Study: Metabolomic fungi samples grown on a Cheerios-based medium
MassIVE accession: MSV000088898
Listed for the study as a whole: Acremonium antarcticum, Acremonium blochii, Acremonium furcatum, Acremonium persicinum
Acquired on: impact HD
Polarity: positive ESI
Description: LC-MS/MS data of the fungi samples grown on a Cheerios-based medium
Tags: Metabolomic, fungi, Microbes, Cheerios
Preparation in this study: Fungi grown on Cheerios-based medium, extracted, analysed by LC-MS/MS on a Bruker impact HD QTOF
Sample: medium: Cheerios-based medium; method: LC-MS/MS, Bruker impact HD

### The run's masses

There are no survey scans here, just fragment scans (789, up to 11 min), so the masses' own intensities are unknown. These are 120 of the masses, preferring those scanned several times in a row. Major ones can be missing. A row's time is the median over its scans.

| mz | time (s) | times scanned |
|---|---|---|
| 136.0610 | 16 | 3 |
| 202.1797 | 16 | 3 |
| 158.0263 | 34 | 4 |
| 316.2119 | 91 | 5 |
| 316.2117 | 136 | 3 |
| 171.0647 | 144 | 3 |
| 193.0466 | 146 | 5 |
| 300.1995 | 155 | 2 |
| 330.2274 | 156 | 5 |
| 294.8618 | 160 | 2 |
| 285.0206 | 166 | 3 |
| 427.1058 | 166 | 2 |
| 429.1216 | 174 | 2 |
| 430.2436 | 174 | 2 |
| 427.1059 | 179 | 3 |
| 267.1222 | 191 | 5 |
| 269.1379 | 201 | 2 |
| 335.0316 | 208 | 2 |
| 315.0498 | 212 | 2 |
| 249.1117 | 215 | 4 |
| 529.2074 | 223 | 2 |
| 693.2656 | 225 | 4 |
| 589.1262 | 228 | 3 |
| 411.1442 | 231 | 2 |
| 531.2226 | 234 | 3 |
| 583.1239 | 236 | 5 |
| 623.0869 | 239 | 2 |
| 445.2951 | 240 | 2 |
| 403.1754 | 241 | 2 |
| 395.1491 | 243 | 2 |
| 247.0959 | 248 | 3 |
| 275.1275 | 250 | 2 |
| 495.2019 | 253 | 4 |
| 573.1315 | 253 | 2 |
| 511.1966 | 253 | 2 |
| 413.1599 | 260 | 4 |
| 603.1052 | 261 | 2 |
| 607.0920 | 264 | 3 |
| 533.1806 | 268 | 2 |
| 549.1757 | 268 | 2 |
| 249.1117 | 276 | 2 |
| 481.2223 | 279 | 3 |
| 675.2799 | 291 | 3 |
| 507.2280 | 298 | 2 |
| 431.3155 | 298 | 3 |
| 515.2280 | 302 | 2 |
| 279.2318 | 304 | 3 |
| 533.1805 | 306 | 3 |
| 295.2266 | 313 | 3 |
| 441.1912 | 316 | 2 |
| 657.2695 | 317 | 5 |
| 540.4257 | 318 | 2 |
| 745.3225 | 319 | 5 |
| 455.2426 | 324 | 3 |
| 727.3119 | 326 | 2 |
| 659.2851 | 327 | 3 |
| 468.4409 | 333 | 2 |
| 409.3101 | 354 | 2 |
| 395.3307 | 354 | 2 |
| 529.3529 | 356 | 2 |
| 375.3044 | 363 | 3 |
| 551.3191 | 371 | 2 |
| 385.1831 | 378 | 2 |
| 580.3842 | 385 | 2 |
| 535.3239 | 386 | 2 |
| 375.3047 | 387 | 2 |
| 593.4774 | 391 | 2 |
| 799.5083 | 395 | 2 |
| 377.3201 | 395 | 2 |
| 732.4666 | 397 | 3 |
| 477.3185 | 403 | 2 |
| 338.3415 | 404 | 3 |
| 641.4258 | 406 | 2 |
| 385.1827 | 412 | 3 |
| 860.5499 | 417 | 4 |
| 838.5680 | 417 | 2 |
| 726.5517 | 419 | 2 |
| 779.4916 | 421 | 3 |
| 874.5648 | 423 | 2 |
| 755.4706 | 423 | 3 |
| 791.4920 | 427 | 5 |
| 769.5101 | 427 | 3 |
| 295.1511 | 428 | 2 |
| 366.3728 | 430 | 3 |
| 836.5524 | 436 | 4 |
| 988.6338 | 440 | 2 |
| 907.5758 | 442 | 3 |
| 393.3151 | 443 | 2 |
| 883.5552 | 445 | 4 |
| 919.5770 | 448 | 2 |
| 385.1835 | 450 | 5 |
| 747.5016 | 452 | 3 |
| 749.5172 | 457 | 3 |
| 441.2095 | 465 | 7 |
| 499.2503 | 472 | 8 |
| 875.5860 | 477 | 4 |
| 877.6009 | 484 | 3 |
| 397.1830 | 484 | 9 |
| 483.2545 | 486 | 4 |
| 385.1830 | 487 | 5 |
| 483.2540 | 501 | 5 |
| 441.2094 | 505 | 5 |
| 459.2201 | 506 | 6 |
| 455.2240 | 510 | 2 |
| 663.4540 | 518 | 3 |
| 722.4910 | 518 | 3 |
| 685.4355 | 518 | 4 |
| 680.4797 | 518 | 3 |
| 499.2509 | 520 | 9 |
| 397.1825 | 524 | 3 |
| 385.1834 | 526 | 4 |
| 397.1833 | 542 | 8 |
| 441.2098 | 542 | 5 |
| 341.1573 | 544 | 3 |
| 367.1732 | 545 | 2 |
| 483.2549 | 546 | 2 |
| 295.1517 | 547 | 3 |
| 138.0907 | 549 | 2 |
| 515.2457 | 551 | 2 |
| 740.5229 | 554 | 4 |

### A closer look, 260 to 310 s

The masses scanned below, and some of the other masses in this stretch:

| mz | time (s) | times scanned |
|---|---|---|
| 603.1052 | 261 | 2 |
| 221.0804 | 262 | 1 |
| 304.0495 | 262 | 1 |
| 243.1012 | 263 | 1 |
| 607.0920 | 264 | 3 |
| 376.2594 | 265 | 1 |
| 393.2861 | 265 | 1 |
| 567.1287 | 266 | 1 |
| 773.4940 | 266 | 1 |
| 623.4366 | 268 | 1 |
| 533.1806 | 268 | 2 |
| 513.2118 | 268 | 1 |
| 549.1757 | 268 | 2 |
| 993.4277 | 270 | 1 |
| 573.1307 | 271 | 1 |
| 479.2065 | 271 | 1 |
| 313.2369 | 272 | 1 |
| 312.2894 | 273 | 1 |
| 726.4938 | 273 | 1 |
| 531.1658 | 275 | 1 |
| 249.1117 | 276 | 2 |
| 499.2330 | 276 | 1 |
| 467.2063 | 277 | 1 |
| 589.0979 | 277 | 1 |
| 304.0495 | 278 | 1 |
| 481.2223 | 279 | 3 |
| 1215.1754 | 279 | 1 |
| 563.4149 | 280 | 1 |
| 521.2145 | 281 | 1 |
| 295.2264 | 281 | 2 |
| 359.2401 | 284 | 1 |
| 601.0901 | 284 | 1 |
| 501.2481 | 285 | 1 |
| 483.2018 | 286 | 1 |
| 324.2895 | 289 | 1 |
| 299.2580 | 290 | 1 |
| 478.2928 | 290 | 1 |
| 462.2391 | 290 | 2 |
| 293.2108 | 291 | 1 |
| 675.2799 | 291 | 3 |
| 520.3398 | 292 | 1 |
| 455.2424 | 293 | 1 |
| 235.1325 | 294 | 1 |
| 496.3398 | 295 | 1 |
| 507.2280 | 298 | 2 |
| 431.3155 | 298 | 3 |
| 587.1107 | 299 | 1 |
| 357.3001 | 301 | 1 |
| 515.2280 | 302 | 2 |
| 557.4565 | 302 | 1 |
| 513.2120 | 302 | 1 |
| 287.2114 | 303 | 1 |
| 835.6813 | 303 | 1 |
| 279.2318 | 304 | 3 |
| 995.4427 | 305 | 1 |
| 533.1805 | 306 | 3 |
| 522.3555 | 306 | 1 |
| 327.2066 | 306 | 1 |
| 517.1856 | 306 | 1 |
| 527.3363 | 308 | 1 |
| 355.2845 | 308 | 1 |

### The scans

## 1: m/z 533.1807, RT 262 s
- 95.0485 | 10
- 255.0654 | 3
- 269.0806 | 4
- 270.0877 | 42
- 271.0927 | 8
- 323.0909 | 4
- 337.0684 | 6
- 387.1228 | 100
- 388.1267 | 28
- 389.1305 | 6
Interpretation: Mass differences fit C6H10O4 to 387.1228.

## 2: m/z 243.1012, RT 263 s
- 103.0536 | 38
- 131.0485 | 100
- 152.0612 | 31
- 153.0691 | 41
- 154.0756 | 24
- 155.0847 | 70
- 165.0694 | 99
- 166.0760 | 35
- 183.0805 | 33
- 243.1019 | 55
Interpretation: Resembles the [M+H]+ spectrum of Desmethoxyyangonin (COc1cc(C=Cc2ccccc2)oc(=O)c1, m/z 229.0859); the precursor differs by +CH2. So [M+H]+ of C15H14O3. The link is tentative.
Annotated peaks: 243.1019 C15H15O3+ precursor; 183.0805 C13H11O+ loss of C2H4O2; 166.0760 C13H10+•; 165.0694 C13H9+ loss of C2H6O3; 155.0847 C12H11+ loss of C3H4O3; 153.0691 C12H9+ loss of C3H6O3; 152.0612 C12H8+•; 131.0485 C9H7O+; 103.0536 C8H7+

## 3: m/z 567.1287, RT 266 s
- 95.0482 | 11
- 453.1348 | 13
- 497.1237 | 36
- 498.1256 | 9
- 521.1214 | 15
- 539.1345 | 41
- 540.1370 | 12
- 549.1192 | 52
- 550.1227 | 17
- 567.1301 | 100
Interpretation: Mass differences fit CH2O2 to 521.1214. Tentative formulas, best first: C27H28NaO10S+, score 0.09.

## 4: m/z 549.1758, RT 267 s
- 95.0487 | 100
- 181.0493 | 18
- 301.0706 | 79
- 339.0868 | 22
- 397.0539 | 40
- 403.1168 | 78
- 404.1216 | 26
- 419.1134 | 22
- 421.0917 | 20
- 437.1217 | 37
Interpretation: Mass differences fit C6H10O4 to 403.1168. Tentative formulas, best first: C25H34NaO10S+, score 0.20.

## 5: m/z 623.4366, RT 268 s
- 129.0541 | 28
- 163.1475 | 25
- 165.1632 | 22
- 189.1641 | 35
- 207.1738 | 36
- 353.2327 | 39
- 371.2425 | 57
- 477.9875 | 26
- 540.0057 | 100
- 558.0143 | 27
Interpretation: Small ions: 165.1632 C12H21+, 163.1475 C12H19+, 129.0541 C6H9O3+.

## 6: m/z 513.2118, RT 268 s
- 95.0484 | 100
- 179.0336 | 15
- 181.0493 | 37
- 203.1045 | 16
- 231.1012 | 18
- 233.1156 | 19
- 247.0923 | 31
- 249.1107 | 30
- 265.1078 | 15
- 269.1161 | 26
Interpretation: Ion formula probably C28H33O9+.
Annotated peaks: 269.1161 C17H17O3+; 249.1107 C14H17O4+; 233.1156 C14H17O3+; 231.1012 C14H15O3+; 181.0493 C9H9O4+; 179.0336 C9H7O4+; 95.0484 C6H7O+

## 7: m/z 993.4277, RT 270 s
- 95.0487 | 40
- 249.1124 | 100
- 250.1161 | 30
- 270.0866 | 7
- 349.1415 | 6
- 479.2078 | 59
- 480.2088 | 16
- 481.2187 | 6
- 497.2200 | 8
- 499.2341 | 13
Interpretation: Ion formula probably C56H65O16+.

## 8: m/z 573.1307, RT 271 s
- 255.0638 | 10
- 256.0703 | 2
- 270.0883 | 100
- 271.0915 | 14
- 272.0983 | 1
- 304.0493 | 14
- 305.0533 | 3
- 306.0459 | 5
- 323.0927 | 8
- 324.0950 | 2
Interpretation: Tentative formulas, best first: C21H25N4O15+, score 0.10.

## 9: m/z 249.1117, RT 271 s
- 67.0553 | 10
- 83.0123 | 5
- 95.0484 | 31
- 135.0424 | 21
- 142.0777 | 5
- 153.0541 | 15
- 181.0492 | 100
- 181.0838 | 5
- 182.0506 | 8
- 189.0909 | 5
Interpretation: Ion C14H17O4+, likely [M+H]+ of C14H16O4; structure open.
Annotated peaks: 189.0909 C12H13O2+ loss of C2H4O2; 181.0492 C9H9O4+ loss of C5H8; 153.0541 C8H9O3+ loss of C6H8O; 95.0484 C6H7O+; 83.0123 C4H3O2+

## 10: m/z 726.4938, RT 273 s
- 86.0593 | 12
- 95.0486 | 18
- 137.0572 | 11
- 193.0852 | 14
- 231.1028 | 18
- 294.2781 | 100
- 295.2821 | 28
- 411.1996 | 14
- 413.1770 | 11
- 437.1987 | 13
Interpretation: Small ions: 86.0593 C4H8NO+.

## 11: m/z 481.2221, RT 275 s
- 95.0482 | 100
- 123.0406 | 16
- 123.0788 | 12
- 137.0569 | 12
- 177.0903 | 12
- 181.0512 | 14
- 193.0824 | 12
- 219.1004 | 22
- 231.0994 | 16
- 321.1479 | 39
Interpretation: Composition C28H33O7+; not identified further. A better scan would help confirm this.
Annotated peaks: 321.1479 C21H21O3+; 231.0994 C14H15O3+; 219.1004 C13H15O3+; 177.0903 C11H13O2+; 95.0482 C6H7O+

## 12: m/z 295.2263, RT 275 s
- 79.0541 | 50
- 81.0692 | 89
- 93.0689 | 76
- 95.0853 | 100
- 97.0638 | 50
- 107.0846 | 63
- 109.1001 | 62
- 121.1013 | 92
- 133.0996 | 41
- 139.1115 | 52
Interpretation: Composition C18H31O3+; not identified further.
Annotated peaks: 139.1115 C9H15O+; 133.0996 C10H13+; 121.1013 C9H13+; 109.1001 C8H13+; 107.0846 C8H11+; 97.0638 C6H9O+; 95.0853 C7H11+; 93.0689 C7H9+; 81.0692 C6H9+; 79.0541 C6H7+

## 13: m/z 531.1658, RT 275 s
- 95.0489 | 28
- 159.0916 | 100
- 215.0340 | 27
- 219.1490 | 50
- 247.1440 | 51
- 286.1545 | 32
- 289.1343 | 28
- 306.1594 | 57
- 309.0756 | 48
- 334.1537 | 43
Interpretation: Small ions: 95.0489 C6H7O+.

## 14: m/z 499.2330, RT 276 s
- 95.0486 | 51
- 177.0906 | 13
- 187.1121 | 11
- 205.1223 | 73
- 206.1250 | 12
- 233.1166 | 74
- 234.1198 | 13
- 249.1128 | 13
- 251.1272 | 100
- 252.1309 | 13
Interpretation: Composition C28H35O8+; not identified further.
Annotated peaks: 251.1272 C14H19O4+; 233.1166 C14H17O3+; 205.1223 C13H17O2+; 177.0906 C11H13O2+; 95.0486 C6H7O+
Candidates for C28H34O8 [M+H]+, with the chance of each: Bisvertinol, CC=CC=CC(=O)C1=C(O)C2(C)C3C(C(=O)C=CC=CC)=C(O)C(C)=C(O)C3(C)OC2(O)C(C)(O)C1, p=0.21; CC=CC=CC(O)=C1C(=O)C(C)=C(O)C2(C)OC3(O)C(C)(O)CC4=C(OC(C=CC)CC4=O)C3(C)C12, p=0.08; other, p=0.71

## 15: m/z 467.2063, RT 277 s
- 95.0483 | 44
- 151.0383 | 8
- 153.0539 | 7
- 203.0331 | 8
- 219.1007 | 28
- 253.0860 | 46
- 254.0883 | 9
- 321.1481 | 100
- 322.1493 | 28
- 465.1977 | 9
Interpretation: Ion C27H31O7+, likely [M+H]+ of C27H30O7; structure open.
Annotated peaks: 321.1481 C21H21O3+; 253.0860 C16H13O3+; 219.1007 C13H15O3+; 203.0331 C11H7O4+; 153.0539 C8H9O3+; 151.0383 C8H7O3+; 95.0483 C6H7O+

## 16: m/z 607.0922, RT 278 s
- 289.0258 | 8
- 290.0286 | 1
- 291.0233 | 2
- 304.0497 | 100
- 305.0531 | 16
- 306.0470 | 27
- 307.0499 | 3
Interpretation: The ion at 304.0497 would be the monomer if this is a proton-bound dimer. Tentative formulas, best first: C18H29N2O17P2+, score 0.19.

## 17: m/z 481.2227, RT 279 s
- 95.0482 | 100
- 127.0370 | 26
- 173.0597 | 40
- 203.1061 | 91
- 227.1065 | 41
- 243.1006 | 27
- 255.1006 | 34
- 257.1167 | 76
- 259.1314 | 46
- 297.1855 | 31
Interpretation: Composition C28H33O7+; not identified further.
Annotated peaks: 259.1314 C16H19O3+; 257.1167 C16H17O3+; 255.1006 C16H15O3+; 243.1006 C15H15O3+; 227.1065 C15H15O2+; 203.1061 C13H15O2+; 173.0597 C11H9O2+; 95.0482 C6H7O+

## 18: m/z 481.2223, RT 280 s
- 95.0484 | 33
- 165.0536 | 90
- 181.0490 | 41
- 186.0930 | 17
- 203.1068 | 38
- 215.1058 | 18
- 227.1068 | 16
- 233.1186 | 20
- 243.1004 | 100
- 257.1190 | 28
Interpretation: Composition C28H33O7+; not identified further. A better scan would help confirm this.
Annotated peaks: 243.1004 C15H15O3+; 227.1068 C15H15O2+; 215.1058 C14H15O2+; 203.1068 C13H15O2+; 181.0490 C9H9O4+; 165.0536 C9H9O3+; 95.0484 C6H7O+

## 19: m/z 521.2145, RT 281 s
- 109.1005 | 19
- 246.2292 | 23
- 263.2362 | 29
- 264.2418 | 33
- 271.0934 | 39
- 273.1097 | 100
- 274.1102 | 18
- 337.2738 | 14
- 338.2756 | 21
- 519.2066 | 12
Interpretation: Ion formula probably C28H34NaO8+.
Annotated peaks: 271.0934 C14H16NaO4+; 109.1005 C8H13+

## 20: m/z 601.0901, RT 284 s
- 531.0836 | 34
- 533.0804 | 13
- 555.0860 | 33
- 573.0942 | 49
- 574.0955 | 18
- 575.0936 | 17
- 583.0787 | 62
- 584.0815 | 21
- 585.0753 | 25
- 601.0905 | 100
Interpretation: Mass differences fit H2O to 583.0787, CO to 573.0942.

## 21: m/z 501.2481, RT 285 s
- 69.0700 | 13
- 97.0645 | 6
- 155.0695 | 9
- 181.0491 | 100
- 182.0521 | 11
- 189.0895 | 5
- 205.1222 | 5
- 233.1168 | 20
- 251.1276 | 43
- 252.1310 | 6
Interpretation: Composition C28H37O8+; not identified further.
Annotated peaks: 251.1276 C14H19O4+; 233.1168 C14H17O3+; 205.1222 C13H17O2+; 189.0895 C12H13O2+; 181.0491 C9H9O4+; 155.0695 C8H11O3+; 97.0645 C6H9O+; 69.0700 C5H9+
Candidates, with the chance of each: Sohirnone C, CC=CCCC(=O)c1c(C)c(O)c(O)c(C)c1O as [2M+H]+, p=0.08; 10,11,16,17-tetrahydrobislongiquinolide, CC=CCCC(=O)C1=C(O)C2(C)C(=O)C(C)(O)C1C(C1(C)OC(=O)C(C)=C1O)C2C(=O)CCC=CC as [M+H]+, p=0.04; other, p=0.88

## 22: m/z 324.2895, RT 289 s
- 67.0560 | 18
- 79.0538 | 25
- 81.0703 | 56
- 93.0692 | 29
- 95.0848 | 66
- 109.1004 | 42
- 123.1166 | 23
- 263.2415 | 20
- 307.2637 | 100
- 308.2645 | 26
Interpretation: Composition C20H38NO2+; not identified further.
Annotated peaks: 123.1166 C9H15+; 109.1004 C8H13+; 95.0848 C7H11+; 93.0692 C7H9+; 81.0703 C6H9+; 79.0538 C6H7+

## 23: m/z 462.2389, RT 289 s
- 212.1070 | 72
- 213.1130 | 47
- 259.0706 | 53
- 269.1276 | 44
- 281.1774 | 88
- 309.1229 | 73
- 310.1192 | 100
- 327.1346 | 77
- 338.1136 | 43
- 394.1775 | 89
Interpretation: Ion C27H32N3O4+, likely [M+H]+ of C27H31N3O4; structure open.
Annotated peaks: 338.1136 C18H16N3O4+; 327.1346 C21H17N3O+•; 310.1192 C19H18O4+•; 309.1229 C18H17N2O3+; 281.1774 C19H23NO+•; 269.1276 C16H17N2O2+; 259.0706 C13H11N2O4+; 213.1130 C14H15NO+•; 212.1070 C14H14NO+
Candidates for C27H31N3O4 [M+H]+, with the chance of each: COc1ccc2c3c(n(CC=C(C)C)c2c1)C(C=C(C)C)N1C(=O)C2CCCN2C(=O)C1=C3O (in silico), p=0.07; COc1ccc2c3c(n(C(C)=C(C)C)c2c1)C(C=C(C)C)N1C(=O)C2CCCN2C(=O)C1C3=O (in silico), p=0.03; other, p=0.90

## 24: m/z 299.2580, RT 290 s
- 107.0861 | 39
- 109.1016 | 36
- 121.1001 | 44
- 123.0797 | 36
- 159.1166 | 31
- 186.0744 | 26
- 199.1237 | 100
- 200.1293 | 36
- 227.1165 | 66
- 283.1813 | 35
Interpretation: Ion formula probably C18H35O3+. Much of the strong signal is not assigned to this ion.

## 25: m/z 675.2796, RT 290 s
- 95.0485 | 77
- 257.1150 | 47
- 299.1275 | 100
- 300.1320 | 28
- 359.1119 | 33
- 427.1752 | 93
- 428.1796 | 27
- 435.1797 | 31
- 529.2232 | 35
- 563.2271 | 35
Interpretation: Ion C38H43O11+, likely [M+H]+ of C38H42O11; structure open.
Annotated peaks: 563.2271 C32H35O9+; 435.1797 C26H27O6+; 427.1752 C24H27O7+; 359.1119 C19H19O7+; 299.1275 C18H19O4+; 257.1150 C16H17O3+; 95.0485 C6H7O+

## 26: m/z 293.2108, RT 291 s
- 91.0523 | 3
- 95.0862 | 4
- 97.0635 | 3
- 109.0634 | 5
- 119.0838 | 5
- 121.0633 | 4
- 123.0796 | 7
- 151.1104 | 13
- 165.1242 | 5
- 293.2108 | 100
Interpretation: Composition C18H29O3+; not identified further.
Annotated peaks: 293.2108 C18H29O3+ precursor; 151.1104 C10H15O+; 121.0633 C8H9O+; 109.0634 C7H9O+; 97.0635 C6H9O+

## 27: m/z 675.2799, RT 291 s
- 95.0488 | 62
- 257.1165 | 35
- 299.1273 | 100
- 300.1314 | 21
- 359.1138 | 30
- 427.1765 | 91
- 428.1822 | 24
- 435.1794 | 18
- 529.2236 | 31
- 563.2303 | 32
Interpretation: Ion C38H43O11+, likely [M+H]+ of C38H42O11; structure open.

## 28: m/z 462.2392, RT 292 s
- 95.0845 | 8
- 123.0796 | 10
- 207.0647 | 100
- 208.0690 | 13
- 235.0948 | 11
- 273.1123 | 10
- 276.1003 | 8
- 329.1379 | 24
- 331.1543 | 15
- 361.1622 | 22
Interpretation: Ion C27H32N3O4+, likely [M+H]+ of C27H31N3O4; structure open. A better scan would help confirm this.
Annotated peaks: 331.1543 C22H21NO2+•; 329.1379 C22H19NO2+•; 276.1003 C18H14NO2+; 273.1123 C16H17O4+; 235.0948 C13H15O4+; 207.0647 C11H11O4+; 95.0845 C7H11+

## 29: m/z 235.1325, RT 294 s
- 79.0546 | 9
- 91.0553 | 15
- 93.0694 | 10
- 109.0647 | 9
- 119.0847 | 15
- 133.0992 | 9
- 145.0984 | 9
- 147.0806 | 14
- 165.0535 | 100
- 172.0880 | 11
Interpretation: Composition C14H19O3+; not identified further.
Annotated peaks: 172.0880 C12H12O+•; 165.0535 C9H9O3+ loss of C5H10; 147.0806 C10H11O+ loss of C4H8O2; 119.0847 C9H11+; 109.0647 C7H9O+; 93.0694 C7H9+; 79.0546 C6H7+
Candidates for C14H18O3 [M+H]+, with the chance of each: 2'3'-dihydrosorbicillin, CC=CCCC(=O)c1cc(C)c(O)c(C)c1O, p=0.39; other, p=0.61

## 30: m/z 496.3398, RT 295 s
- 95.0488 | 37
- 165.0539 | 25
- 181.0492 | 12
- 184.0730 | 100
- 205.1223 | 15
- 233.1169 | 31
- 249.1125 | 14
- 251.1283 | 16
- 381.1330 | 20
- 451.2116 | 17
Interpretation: Ion formula probably C24H51NO7P+. Likely class: Glycerophospholipids.
Annotated peaks: 233.1169 C14H17O3+; 205.1223 C13H17O2+; 184.0730 C5H15NO4P+; 181.0492 C9H9O4+; 165.0539 C9H9O3+; 95.0488 C6H7O+

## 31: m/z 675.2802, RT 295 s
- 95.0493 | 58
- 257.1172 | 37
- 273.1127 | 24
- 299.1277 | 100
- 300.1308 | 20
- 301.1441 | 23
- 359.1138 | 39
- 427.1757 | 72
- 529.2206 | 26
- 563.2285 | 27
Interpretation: Ion C38H43O11+, likely [M+H]+ of C38H42O11; structure open.
Annotated peaks: 529.2206 C32H33O7+; 299.1277 C18H19O4+; 257.1172 C16H17O3+; 95.0493 C6H7O+

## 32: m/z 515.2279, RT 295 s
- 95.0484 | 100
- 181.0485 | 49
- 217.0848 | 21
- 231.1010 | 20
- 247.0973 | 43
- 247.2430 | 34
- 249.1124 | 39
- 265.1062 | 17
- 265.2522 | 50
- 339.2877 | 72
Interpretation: Ion formula probably C28H35O9+.
Annotated peaks: 265.1062 C14H17O5+; 231.1010 C14H15O3+; 217.0848 C13H13O3+; 181.0485 C9H9O4+; 95.0484 C6H7O+

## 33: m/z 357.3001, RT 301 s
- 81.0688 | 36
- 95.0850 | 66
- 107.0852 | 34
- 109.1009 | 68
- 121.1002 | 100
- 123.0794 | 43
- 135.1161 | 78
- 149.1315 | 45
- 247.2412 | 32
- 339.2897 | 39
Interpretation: C21H40O4, [M+H]+: MG 18:1 or an isomer (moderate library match). (monoacylglycerol).
Annotated peaks: 247.2412 C18H31+; 149.1315 C11H17+; 135.1161 C10H15+; 121.1002 C9H13+; 109.1009 C8H13+; 107.0852 C8H11+; 95.0850 C7H11+; 81.0688 C6H9+

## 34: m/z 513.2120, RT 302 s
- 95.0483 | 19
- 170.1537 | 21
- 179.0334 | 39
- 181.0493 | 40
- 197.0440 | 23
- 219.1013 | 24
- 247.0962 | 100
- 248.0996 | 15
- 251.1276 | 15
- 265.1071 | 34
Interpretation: Composition C28H33O9+; not identified further.
Annotated peaks: 265.1071 C14H17O5+; 251.1276 C14H19O4+; 247.0962 C14H15O4+; 219.1013 C13H15O3+; 197.0440 C9H9O5+; 181.0493 C9H9O4+; 179.0334 C9H7O4+; 95.0483 C6H7O+
Candidates for C28H32O9 [M+H]+, with the chance of each: Bisvertinolone, CC=CC=CC(=O)C1=C(O)C2(C)C3C(C(=O)C=CC=CC)=C(O)C(C)=C(O)C3(C)OC2(O)C(C)(O)C1=O, p=0.29; other, p=0.71

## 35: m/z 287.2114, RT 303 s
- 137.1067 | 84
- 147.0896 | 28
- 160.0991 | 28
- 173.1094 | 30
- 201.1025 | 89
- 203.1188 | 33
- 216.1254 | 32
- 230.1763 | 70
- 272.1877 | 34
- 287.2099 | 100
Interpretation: Ion C18H27N2O+, likely [M+H]+ of C18H26N2O; structure open.
Annotated peaks: 287.2099 C18H27N2O+ precursor; 272.1877 C17H24N2O+•; 230.1763 C15H22N2+•; 216.1254 C13H16N2O+•; 160.0991 C10H12N2+•; 137.1067 C8H13N2+

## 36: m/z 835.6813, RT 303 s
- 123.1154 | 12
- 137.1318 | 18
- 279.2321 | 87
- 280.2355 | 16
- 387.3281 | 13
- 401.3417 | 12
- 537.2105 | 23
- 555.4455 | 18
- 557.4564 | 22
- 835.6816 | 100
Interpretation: Small ions: 137.1318 C10H17+.

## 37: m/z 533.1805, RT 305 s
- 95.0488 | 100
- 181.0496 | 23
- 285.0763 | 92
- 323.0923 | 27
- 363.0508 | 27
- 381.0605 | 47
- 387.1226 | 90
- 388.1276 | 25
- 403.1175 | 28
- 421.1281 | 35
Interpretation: Mass differences fit C6H10O4 to 387.1226. Small ions: 95.0488 C6H7O+. Tentative formulas, best first: C31H25N4O5+, score 0.10.

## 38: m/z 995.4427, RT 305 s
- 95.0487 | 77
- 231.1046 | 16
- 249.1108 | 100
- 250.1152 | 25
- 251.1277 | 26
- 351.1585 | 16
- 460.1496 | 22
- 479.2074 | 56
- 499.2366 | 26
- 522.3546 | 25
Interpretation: Small ions: 95.0487 C6H7O+.

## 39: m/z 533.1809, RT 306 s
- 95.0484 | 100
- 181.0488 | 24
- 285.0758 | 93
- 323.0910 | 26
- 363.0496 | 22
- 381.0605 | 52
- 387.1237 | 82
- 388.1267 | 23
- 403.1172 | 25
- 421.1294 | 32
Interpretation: Mass differences fit C6H10O4 to 387.1237. Tentative formulas, best first: C31H25N4O5+, score 0.17.

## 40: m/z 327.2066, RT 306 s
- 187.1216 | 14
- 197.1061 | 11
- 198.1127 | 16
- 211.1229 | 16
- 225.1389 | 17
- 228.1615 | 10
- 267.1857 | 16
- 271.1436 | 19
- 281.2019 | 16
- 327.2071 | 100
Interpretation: Ion C20H27N2O2+, likely [M+H]+ of C20H26N2O2; structure open.
Annotated peaks: 327.2071 C20H27N2O2+ precursor; 271.1436 C16H19N2O2+ loss of C4H8; 267.1857 C18H23N2+ loss of C2H4O2; 228.1615 C15H20N2+•; 211.1229 C14H15N2+; 197.1061 C13H13N2+; 187.1216 C12H15N2+

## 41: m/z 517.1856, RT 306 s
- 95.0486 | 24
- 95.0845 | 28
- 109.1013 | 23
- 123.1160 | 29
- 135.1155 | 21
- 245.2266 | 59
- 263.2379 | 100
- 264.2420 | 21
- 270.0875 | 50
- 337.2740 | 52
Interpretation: Small ions: 135.1155 C10H15+, 123.1160 C9H15+, 109.1013 C8H13+, 95.0845 C7H11+.

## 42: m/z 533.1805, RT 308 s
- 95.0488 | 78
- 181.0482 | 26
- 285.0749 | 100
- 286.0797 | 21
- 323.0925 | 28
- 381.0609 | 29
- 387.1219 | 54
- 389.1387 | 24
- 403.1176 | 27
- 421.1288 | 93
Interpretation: Mass differences fit C6H10O4 to 387.1219. Small ions: 95.0488 C6H7O+.

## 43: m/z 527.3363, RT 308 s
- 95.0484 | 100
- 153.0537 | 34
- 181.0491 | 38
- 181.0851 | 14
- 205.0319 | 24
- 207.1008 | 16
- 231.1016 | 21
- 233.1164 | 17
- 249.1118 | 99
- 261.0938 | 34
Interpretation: Ion formula probably C32H47O6+.
Annotated peaks: 249.1118 C14H17O4+; 233.1164 C14H17O3+; 231.1016 C14H15O3+; 207.1008 C12H15O3+; 181.0851 C10H13O3+; 181.0491 C9H9O4+; 153.0537 C8H9O3+; 95.0484 C6H7O+

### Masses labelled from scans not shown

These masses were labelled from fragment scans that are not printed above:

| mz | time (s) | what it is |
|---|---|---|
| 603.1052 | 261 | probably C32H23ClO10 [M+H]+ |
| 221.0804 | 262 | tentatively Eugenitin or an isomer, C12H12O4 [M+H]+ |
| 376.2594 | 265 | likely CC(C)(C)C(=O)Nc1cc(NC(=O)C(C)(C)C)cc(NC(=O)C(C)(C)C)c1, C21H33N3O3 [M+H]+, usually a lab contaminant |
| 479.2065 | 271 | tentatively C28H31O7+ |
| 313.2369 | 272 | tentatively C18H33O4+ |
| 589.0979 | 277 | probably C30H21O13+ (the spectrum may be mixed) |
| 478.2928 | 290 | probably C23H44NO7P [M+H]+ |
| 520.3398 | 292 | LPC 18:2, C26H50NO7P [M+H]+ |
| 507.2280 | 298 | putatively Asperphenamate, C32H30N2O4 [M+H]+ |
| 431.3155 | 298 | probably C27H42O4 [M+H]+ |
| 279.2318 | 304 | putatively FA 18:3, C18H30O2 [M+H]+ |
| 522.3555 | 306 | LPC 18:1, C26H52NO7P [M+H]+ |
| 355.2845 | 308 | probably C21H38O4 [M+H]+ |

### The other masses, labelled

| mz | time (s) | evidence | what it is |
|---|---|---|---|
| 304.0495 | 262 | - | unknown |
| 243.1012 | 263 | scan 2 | probably C15H14O3 [M+H]+ |
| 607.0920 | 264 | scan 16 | unknown |
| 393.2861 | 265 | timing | probably [M+NH4]+ of the molecule that gives 376.2594 (C21H33N3O3), usually a lab contaminant |
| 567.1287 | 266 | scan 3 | unknown |
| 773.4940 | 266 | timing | probably [2M+Na]+ of the molecule that gives 376.2594 (C21H33N3O3), usually a lab contaminant |
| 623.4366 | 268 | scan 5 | unknown |
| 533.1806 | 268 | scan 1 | unknown |
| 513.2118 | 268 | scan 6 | tentatively C28H33O9+ |
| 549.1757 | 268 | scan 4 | unknown |
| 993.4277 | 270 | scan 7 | tentatively C56H65O16+ |
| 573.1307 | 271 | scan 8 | unknown |
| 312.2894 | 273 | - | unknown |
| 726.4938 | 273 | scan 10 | unknown |
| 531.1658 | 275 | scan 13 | unknown |
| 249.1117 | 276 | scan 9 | probably C14H16O4 [M+H]+ |
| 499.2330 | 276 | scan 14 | C28H35O8+ |
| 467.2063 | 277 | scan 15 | probably C27H30O7 [M+H]+ |
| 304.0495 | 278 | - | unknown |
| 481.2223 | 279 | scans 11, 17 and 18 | probably C28H33O7+ |
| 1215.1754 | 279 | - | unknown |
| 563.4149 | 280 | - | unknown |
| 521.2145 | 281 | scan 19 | tentatively C28H34NaO8+ |
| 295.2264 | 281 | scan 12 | C18H31O3+ |
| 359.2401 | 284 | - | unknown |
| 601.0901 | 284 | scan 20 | unknown |
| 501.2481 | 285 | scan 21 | C28H37O8+ |
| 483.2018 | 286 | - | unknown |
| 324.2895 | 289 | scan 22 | C20H38NO2+ |
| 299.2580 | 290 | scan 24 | tentatively C18H35O3+ (the spectrum may be mixed) |
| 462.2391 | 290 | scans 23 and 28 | probably C27H31N3O4 [M+H]+ |
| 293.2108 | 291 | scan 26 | C18H29O3+ |
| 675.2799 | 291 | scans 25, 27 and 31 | probably C38H42O11 [M+H]+ |
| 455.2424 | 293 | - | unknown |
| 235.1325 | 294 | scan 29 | C14H19O3+ |
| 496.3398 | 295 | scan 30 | tentatively C24H51NO7P+ |
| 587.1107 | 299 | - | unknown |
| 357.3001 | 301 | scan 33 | tentatively MG 18:1 or an isomer, C21H40O4 [M+H]+ |
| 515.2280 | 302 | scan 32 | tentatively C28H35O9+ |
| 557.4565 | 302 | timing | probably [2M+H]+ of the molecule that gives 279.2318 (putatively FA 18:3) |
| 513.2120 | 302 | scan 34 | C28H33O9+ |
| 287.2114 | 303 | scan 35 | probably C18H26N2O [M+H]+ |
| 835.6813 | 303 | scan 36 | unknown |
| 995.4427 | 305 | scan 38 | unknown |
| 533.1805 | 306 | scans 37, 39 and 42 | unknown |
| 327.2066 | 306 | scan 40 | probably C20H26N2O2 [M+H]+ |
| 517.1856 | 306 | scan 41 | unknown |
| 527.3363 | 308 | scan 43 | tentatively C32H47O6+ |

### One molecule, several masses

- At 265 s, 3 masses probably come from one molecule, likely CC(C)(C)C(=O)Nc1cc(NC(=O)C(C)(C)C)cc(NC(=O)C(C)(C)C)c1 (C21H33N3O3), usually a lab contaminant: 376.2594 [M+H]+, 393.2861 [M+NH4]+ and 773.4940 [2M+Na]+.
- At 304 s, 2 masses probably come from one molecule, putatively FA 18:3 (C18H30O2): 279.2318 [M+H]+ and 557.4565 [2M+H]+.